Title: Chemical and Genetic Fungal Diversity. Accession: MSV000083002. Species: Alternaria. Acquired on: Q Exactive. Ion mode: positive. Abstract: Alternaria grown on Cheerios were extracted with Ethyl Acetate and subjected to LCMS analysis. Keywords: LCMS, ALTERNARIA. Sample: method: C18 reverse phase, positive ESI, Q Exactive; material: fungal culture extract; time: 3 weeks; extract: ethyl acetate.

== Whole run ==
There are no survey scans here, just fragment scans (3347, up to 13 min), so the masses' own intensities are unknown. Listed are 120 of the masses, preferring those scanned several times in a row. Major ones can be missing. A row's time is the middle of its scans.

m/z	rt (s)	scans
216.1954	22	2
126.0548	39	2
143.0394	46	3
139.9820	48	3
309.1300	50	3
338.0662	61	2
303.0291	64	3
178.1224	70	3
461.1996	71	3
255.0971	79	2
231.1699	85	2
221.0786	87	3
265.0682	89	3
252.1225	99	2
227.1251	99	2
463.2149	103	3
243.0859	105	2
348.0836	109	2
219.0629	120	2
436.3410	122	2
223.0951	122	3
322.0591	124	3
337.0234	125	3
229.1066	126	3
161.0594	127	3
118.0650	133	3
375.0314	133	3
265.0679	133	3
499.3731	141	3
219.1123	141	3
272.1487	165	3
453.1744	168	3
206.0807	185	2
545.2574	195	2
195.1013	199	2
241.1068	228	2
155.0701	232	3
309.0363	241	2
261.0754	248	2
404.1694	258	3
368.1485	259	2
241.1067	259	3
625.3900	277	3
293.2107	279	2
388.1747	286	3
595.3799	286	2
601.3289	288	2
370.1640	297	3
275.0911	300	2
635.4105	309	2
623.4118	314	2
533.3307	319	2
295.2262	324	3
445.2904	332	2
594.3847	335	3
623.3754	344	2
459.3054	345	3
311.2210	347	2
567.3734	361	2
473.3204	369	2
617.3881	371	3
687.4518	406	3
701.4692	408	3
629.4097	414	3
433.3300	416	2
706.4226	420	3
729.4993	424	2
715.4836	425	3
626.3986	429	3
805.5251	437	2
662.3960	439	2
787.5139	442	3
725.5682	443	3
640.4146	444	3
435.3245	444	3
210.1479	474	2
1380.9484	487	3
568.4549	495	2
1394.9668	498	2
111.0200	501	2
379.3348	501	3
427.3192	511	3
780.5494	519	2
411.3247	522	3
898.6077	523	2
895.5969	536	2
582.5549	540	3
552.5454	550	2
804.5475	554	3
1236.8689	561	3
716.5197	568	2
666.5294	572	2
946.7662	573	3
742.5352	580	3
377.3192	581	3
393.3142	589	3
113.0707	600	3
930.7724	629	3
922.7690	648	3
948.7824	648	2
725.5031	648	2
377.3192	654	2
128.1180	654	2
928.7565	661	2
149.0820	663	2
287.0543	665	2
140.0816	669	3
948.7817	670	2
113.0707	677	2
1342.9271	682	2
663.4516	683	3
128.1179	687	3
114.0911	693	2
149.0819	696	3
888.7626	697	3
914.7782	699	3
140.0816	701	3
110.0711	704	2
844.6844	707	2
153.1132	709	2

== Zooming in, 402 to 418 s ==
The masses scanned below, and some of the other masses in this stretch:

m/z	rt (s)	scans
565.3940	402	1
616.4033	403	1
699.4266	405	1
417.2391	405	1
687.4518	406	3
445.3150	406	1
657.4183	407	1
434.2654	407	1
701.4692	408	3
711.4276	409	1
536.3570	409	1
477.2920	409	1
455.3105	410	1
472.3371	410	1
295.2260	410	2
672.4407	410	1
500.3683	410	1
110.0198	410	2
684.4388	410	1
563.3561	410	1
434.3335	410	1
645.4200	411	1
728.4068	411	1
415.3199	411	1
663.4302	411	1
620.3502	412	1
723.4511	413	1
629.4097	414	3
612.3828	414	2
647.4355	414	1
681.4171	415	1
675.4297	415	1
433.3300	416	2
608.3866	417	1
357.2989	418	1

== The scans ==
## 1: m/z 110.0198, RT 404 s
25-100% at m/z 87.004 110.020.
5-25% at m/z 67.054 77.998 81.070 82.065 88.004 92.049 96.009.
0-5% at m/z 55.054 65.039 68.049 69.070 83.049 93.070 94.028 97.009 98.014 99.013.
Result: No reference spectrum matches. No confident formula.

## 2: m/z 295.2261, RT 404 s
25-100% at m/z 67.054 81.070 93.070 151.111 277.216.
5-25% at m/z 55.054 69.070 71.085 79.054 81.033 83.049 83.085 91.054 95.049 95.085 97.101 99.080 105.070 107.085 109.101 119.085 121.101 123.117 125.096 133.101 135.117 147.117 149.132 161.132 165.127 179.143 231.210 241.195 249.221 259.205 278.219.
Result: Tentatively the lipid FA 18:3;O (C18H30O3, [M+H]+). Confidence 0.56.
Assigned peaks: 277.216: C18H29O2+ loss of H2O; 259.205: C18H27O+ loss of 2 H2O; 249.221: C17H29O+ loss of CH2O2; 241.195: C18H25+ loss of 3 H2O; 231.210: C17H27+ loss of CH2O2 + H2O; 179.143: C12H19O+; 165.127: C11H17O+; 161.132: C12H17+; 151.111: C10H15O+; 149.132: C11H17+; 147.117: C11H15+; 135.117: C10H15+; 133.101: C10H13+; 125.096: C8H13O+; 123.117: C9H15+; 121.101: C9H13+; 119.085: C9H11+; 109.101: C8H13+; 107.085: C8H11+; 105.070: C8H9+; 99.080: C6H11O+; 97.101: C7H13+; 95.085: C7H11+; 95.049: C6H7O+; 93.070: C7H9+; 91.054: C7H7+; 83.085: C6H11+; 83.049: C5H7O+; 81.070: C6H9+; 81.033: C5H5O+; 79.054: C6H7+; 71.085: C5H11+; 69.070: C5H9+; 67.054: C5H7+; 55.054: C4H7+

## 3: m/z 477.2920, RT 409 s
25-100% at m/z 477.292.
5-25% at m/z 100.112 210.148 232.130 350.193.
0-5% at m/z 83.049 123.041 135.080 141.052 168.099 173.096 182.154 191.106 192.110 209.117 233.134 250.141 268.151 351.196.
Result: Ion C24H42N2NaO6+, likely [M+Na]+ of C24H42N2O6; structure open. Confidence 0.99.
Assigned peaks: 477.292: C24H42N2NaO6+ (precursor); 350.193: C17H29NNaO5+; 250.141: C12H21NNaO3+; 232.130: C12H19NNaO2+; 210.148: C12H20NO2+; 209.117: C12H17O3+; 191.106: C12H15O2+; 182.154: C11H20NO+; 141.052: C5H10NaO3+; 135.080: C9H11O+; 123.041: C5H8NaO2+; 100.112: C6H14N+; 83.049: C5H7O+
Ranked candidates for C24H42N2O6 [M+Na]+: CCC(C)C1C(=O)OC(C(C)C)C(=O)N(C)C(C(C)CC)C(=O)OC(C(C)C)C(=O)N1C (11%); not listed (89%)

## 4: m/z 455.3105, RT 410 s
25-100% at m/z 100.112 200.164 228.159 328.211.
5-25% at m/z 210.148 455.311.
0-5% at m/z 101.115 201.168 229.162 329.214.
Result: Elutes with scan 3, and together they fit one molecule, C24H42N2O6, as [M+Na]+ there and [M+H]+ here. Without that clue: The ion is C27H44NaO4+. Another ion of the same compound would help confirm this. Some main peaks are unassigned, so the spectrum may be mixed.

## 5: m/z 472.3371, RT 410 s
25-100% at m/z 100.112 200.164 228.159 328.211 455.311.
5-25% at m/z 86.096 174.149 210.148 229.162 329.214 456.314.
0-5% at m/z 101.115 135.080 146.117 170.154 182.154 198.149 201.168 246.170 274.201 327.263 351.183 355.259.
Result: Comes out with scan 3, and the two masses fit one molecule, C24H42N2O6, as [M+Na]+ there and [M+NH4]+ here. That would make the ion C24H46N3O6+.
Assigned peaks: 455.311: C24H43N2O6+ loss of NH3; 328.211: C17H30NO5+; 228.159: C12H22NO3+; 210.148: C12H20NO2+; 200.164: C11H22NO2+; 174.149: C9H20NO2+; 170.154: C10H20NO+; 100.112: C6H14N+; 86.096: C5H12N+

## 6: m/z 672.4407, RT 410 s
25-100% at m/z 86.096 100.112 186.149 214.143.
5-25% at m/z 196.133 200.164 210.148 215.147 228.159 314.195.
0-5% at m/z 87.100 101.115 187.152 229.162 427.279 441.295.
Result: Ion C34H62N3O10+, likely [M+H]+ of C34H61N3O10; structure open. Confidence 0.78.
Assigned peaks: 314.195: C16H28NO5+; 228.159: C12H22NO3+; 214.143: C11H20NO3+; 210.148: C12H20NO2+; 200.164: C11H22NO2+; 196.133: C11H18NO2+; 186.149: C10H20NO2+; 100.112: C6H14N+; 86.096: C5H12N+
Ranked candidates for C34H61N3O10 [M+H]+: CCC(C)C(C(=O)OC(C(=O)N(C)C(C(=O)OC(C(=O)N(C)C(C(=O)O)C(C)C)C(C)C)C(C)C)C(C)C)N(C)C(=O)C(O)C(C)C (in silico) (9%); CC(C)CC(C(=O)OC(C(=O)N(C)C(C(=O)O)C(C)C)C(C)C)N(C)C(=O)C(OC(=O)C(C(C)C)N(C)C(=O)C(O)C(C)C)C(C)C (in silico) (6%); not listed (85%)

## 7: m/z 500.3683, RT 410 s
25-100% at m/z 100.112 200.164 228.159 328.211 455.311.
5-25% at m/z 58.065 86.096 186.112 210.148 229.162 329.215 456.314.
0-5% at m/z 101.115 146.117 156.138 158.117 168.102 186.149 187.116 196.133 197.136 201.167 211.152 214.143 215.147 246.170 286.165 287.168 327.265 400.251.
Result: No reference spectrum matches. Formula candidates: C26H50N3O6+, score 0.27. Precursor loses C2H7N to 455.311. Low-mass fragments fit 100.112 C6H14N+, 86.096 C5H12N+, 58.065 C3H8N+.

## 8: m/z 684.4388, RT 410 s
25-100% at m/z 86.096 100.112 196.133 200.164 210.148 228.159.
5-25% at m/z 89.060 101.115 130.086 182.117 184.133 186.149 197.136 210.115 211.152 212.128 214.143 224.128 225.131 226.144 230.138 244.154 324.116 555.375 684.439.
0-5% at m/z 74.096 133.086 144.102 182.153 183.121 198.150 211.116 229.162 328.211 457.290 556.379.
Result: Ion C35H62N3O10+, likely [M+H]+ of C35H61N3O10; structure open. Confidence 0.95.
Assigned peaks: 684.439: C35H62N3O10+ (precursor); 244.154: C12H22NO4+; 230.138: C11H20NO4+; 228.159: C12H22NO3+; 226.144: C12H20NO3+; 224.128: C12H18NO3+; 214.143: C11H20NO3+; 212.128: C11H18NO3+; 210.148: C12H20NO2+; 200.164: C11H22NO2+; 196.133: C11H18NO2+; 186.149: C10H20NO2+; 184.133: C10H18NO2+; 182.153: C11H20NO+; 182.117: C10H16NO2+; 130.086: C6H12NO2+; 100.112: C6H14N+; 86.096: C5H12N+

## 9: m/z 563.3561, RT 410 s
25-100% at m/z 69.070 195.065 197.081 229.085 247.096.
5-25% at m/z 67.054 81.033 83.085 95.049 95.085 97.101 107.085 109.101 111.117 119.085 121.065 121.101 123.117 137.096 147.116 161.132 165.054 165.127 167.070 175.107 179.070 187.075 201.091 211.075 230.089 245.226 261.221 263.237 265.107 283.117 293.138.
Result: Ion formula probably C32H51O8+. Confidence 0.64.
Assigned peaks: 293.138: C16H21O5+; 283.117: C14H19O6+; 265.107: C14H17O5+; 263.237: C18H31O+; 261.221: C18H29O+; 247.096: C14H15O4+; 245.226: C18H29+; 229.085: C14H13O3+; 211.075: C14H11O2+; 201.091: C13H13O2+; 197.081: C10H13O4+; 195.065: C10H11O4+; 187.075: C12H11O2+; 179.070: C10H11O3+; 167.070: C9H11O3+; 165.127: C11H17O+; 165.054: C9H9O3+; 161.132: C12H17+; 147.116: C11H15+; 137.096: C9H13O+; 123.117: C9H15+; 121.101: C9H13+; 121.065: C8H9O+; 119.085: C9H11+; 111.117: C8H15+; 109.101: C8H13+; 107.085: C8H11+; 97.101: C7H13+; 95.085: C7H11+; 95.049: C6H7O+; 83.085: C6H11+; 81.033: C5H5O+; 69.070: C5H9+; 67.054: C5H7+

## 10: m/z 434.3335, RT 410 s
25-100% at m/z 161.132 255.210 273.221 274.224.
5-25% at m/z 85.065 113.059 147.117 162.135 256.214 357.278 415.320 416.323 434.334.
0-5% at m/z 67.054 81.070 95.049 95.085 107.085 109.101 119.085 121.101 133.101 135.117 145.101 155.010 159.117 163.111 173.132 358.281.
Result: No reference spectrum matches. No confident formula. Precursor loses H2O to 416.323. Low-mass fragments fit 161.132 C12H17+, 147.117 C11H15+, 113.059 C6H9O2+, 85.065 C5H9O+.

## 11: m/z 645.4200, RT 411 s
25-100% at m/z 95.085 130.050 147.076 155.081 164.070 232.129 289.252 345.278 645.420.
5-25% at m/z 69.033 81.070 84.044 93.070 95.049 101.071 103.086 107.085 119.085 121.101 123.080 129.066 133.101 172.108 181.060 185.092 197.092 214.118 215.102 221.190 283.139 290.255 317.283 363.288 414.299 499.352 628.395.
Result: Ion C35H57N4O7+, likely [M+H]+ of C35H56N4O7; structure open. Confidence 0.99.
Assigned peaks: 645.420: C35H57N4O7+ (precursor); 628.395: C35H54N3O7+ loss of NH3; 499.352: C30H47N2O4+; 414.299: C26H40NO3+; 363.288: C23H39O3+; 345.278: C23H37O2+; 317.283: C22H37O+; 289.252: C20H33O+; 283.139: C12H19N4O4+; 232.129: C9H18N3O4+; 221.190: C15H25O+; 215.102: C9H15N2O4+; 214.118: C9H16N3O3+; 197.092: C9H13N2O3+; 185.092: C8H13N2O3+; 181.060: C8H9N2O3+; 172.108: C7H14N3O2+; 164.070: C9H10NO2+; 155.081: C7H11N2O2+; 147.076: C5H11N2O3+; 133.101: C10H13+; 130.050: C5H8NO3+; 129.066: C5H9N2O2+; 123.080: C8H11O+; 121.101: C9H13+; 119.085: C9H11+; 107.085: C8H11+; 103.086: C4H11N2O+; 101.071: C4H9N2O+; 95.085: C7H11+; 95.049: C6H7O+; 93.070: C7H9+; 84.044: C4H6NO+; 81.070: C6H9+; 69.033: C4H5O+
Ranked candidates for C35H56N4O7 [M+H]+: C=C1NC(=O)C(C)C(CCC(C)C(=O)C=CC(C)=CCCC(C)CCCCC)OC(=O)C(CCC(N)=O)NC(=O)C(C)CNC1=O (in silico) (18%); not listed (82%)

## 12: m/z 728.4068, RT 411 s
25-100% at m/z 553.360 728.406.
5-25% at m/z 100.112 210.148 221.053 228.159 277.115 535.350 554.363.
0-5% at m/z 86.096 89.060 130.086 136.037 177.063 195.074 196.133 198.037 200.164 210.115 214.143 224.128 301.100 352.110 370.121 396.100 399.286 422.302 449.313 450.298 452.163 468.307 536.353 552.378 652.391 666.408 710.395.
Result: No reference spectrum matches. No confident formula. Low-mass fragments fit 100.112 C6H14N+, 86.096 C5H12N+.

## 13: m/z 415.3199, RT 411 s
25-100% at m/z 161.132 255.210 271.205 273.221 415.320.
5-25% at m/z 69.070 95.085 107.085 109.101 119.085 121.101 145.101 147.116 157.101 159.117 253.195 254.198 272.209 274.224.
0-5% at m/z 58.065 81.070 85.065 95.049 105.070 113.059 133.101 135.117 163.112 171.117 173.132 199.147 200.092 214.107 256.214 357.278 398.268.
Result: The ion is C27H43O3+. Confidence 1.00.
Assigned peaks: 415.320: C27H43O3+ (precursor); 357.278: C24H37O2+ loss of C3H6O; 273.221: C19H29O+; 271.205: C19H27O+; 255.210: C19H27+; 253.195: C19H25+; 173.132: C13H17+; 161.132: C12H17+; 159.117: C12H15+; 157.101: C12H13+; 147.116: C11H15+; 145.101: C11H13+; 135.117: C10H15+; 133.101: C10H13+; 121.101: C9H13+; 119.085: C9H11+; 113.059: C6H9O2+; 109.101: C8H13+; 107.085: C8H11+; 95.085: C7H11+; 85.065: C5H9O+; 81.070: C6H9+; 69.070: C5H9+

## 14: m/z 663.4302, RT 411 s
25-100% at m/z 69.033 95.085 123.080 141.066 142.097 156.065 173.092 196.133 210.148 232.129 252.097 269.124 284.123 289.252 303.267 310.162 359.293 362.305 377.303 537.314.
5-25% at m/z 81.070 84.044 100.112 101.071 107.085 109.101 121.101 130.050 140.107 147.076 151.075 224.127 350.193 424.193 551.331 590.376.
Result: Ion formula probably C35H59N4O8+. Another ion of the same compound would help confirm this. Confidence 0.79.
Assigned peaks: 551.331: C29H47N2O8+; 537.314: C28H45N2O8+; 424.193: C19H28N4O7+•; 362.305: C23H40NO2+; 359.293: C24H39O2+; 303.267: C21H35O+; 289.252: C20H33O+; 284.123: C12H18N3O5+; 269.124: C11H17N4O4+; 252.097: C11H14N3O4+; 232.129: C9H18N3O4+; 224.127: C12H18NO3+; 210.148: C12H20NO2+; 196.133: C11H18NO2+; 173.092: C7H13N2O3+; 156.065: C7H10NO3+; 151.075: C9H11O2+; 147.076: C5H11N2O3+; 142.097: C6H12N3O+; 141.066: C6H9N2O2+; 140.107: C8H14NO+; 130.050: C5H8NO3+; 123.080: C8H11O+; 121.101: C9H13+; 109.101: C8H13+; 107.085: C8H11+; 101.071: C4H9N2O+; 100.112: C6H14N+; 95.085: C7H11+; 84.044: C4H6NO+; 81.070: C6H9+; 69.033: C4H5O+

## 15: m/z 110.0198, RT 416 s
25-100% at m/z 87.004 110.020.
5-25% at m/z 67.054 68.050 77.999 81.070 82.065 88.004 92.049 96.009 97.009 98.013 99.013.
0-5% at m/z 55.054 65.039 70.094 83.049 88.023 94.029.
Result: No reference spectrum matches. No confident formula.

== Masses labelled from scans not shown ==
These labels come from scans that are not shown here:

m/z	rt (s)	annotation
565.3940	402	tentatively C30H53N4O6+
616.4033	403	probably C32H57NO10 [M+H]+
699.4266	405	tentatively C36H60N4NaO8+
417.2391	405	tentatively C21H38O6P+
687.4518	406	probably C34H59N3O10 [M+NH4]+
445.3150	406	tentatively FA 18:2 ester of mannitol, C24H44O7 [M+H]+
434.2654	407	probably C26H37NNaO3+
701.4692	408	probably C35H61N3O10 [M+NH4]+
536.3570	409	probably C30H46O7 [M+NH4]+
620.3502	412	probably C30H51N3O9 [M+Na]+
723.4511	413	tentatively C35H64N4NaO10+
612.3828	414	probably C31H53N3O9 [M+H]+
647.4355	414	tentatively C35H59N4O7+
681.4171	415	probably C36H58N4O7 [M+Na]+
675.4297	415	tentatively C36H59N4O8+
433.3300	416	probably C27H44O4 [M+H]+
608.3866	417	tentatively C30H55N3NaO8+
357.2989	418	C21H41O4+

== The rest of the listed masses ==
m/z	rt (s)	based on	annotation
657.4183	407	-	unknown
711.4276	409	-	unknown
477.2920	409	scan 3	probably C24H42N2O6 [M+Na]+
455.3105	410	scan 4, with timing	probably C27H44NaO4+ (the spectrum may be mixed), though it may just be [M+H]+ of the molecule that gives 477.2920 (C24H42N2O6)
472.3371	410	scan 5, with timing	probably [M+NH4]+ of the molecule that gives 477.2920 (C24H42N2O6)
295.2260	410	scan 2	tentatively FA 18:3;O, C18H30O3 [M+H]+
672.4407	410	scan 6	probably C34H61N3O10 [M+H]+
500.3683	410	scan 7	unknown
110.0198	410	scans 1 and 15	unknown
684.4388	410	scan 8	probably C35H61N3O10 [M+H]+
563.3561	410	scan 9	tentatively C32H51O8+
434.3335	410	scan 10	unknown
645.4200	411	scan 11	probably C35H56N4O7 [M+H]+
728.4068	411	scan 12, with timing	probably [M+2Na-H]+ of the molecule that gives 701.4692 (C35H61N3O10)
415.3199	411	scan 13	C27H43O3+
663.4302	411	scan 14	tentatively C35H59N4O8+
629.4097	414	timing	probably [M+NH4]+ of the molecule that gives 612.3828 (C31H53N3O9)

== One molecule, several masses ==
- At 408 s, 2 masses probably come from one molecule, C35H61N3O10: 701.4692 [M+NH4]+ and 728.4068 [M+2Na-H]+.
- At 409 s, 2 masses probably come from one molecule, C24H42N2O6: 477.2920 [M+Na]+ and 472.3371 [M+NH4]+.
- At 414 s, 2 masses probably come from one molecule, C31H53N3O9: 612.3828 [M+H]+ and 629.4097 [M+NH4]+.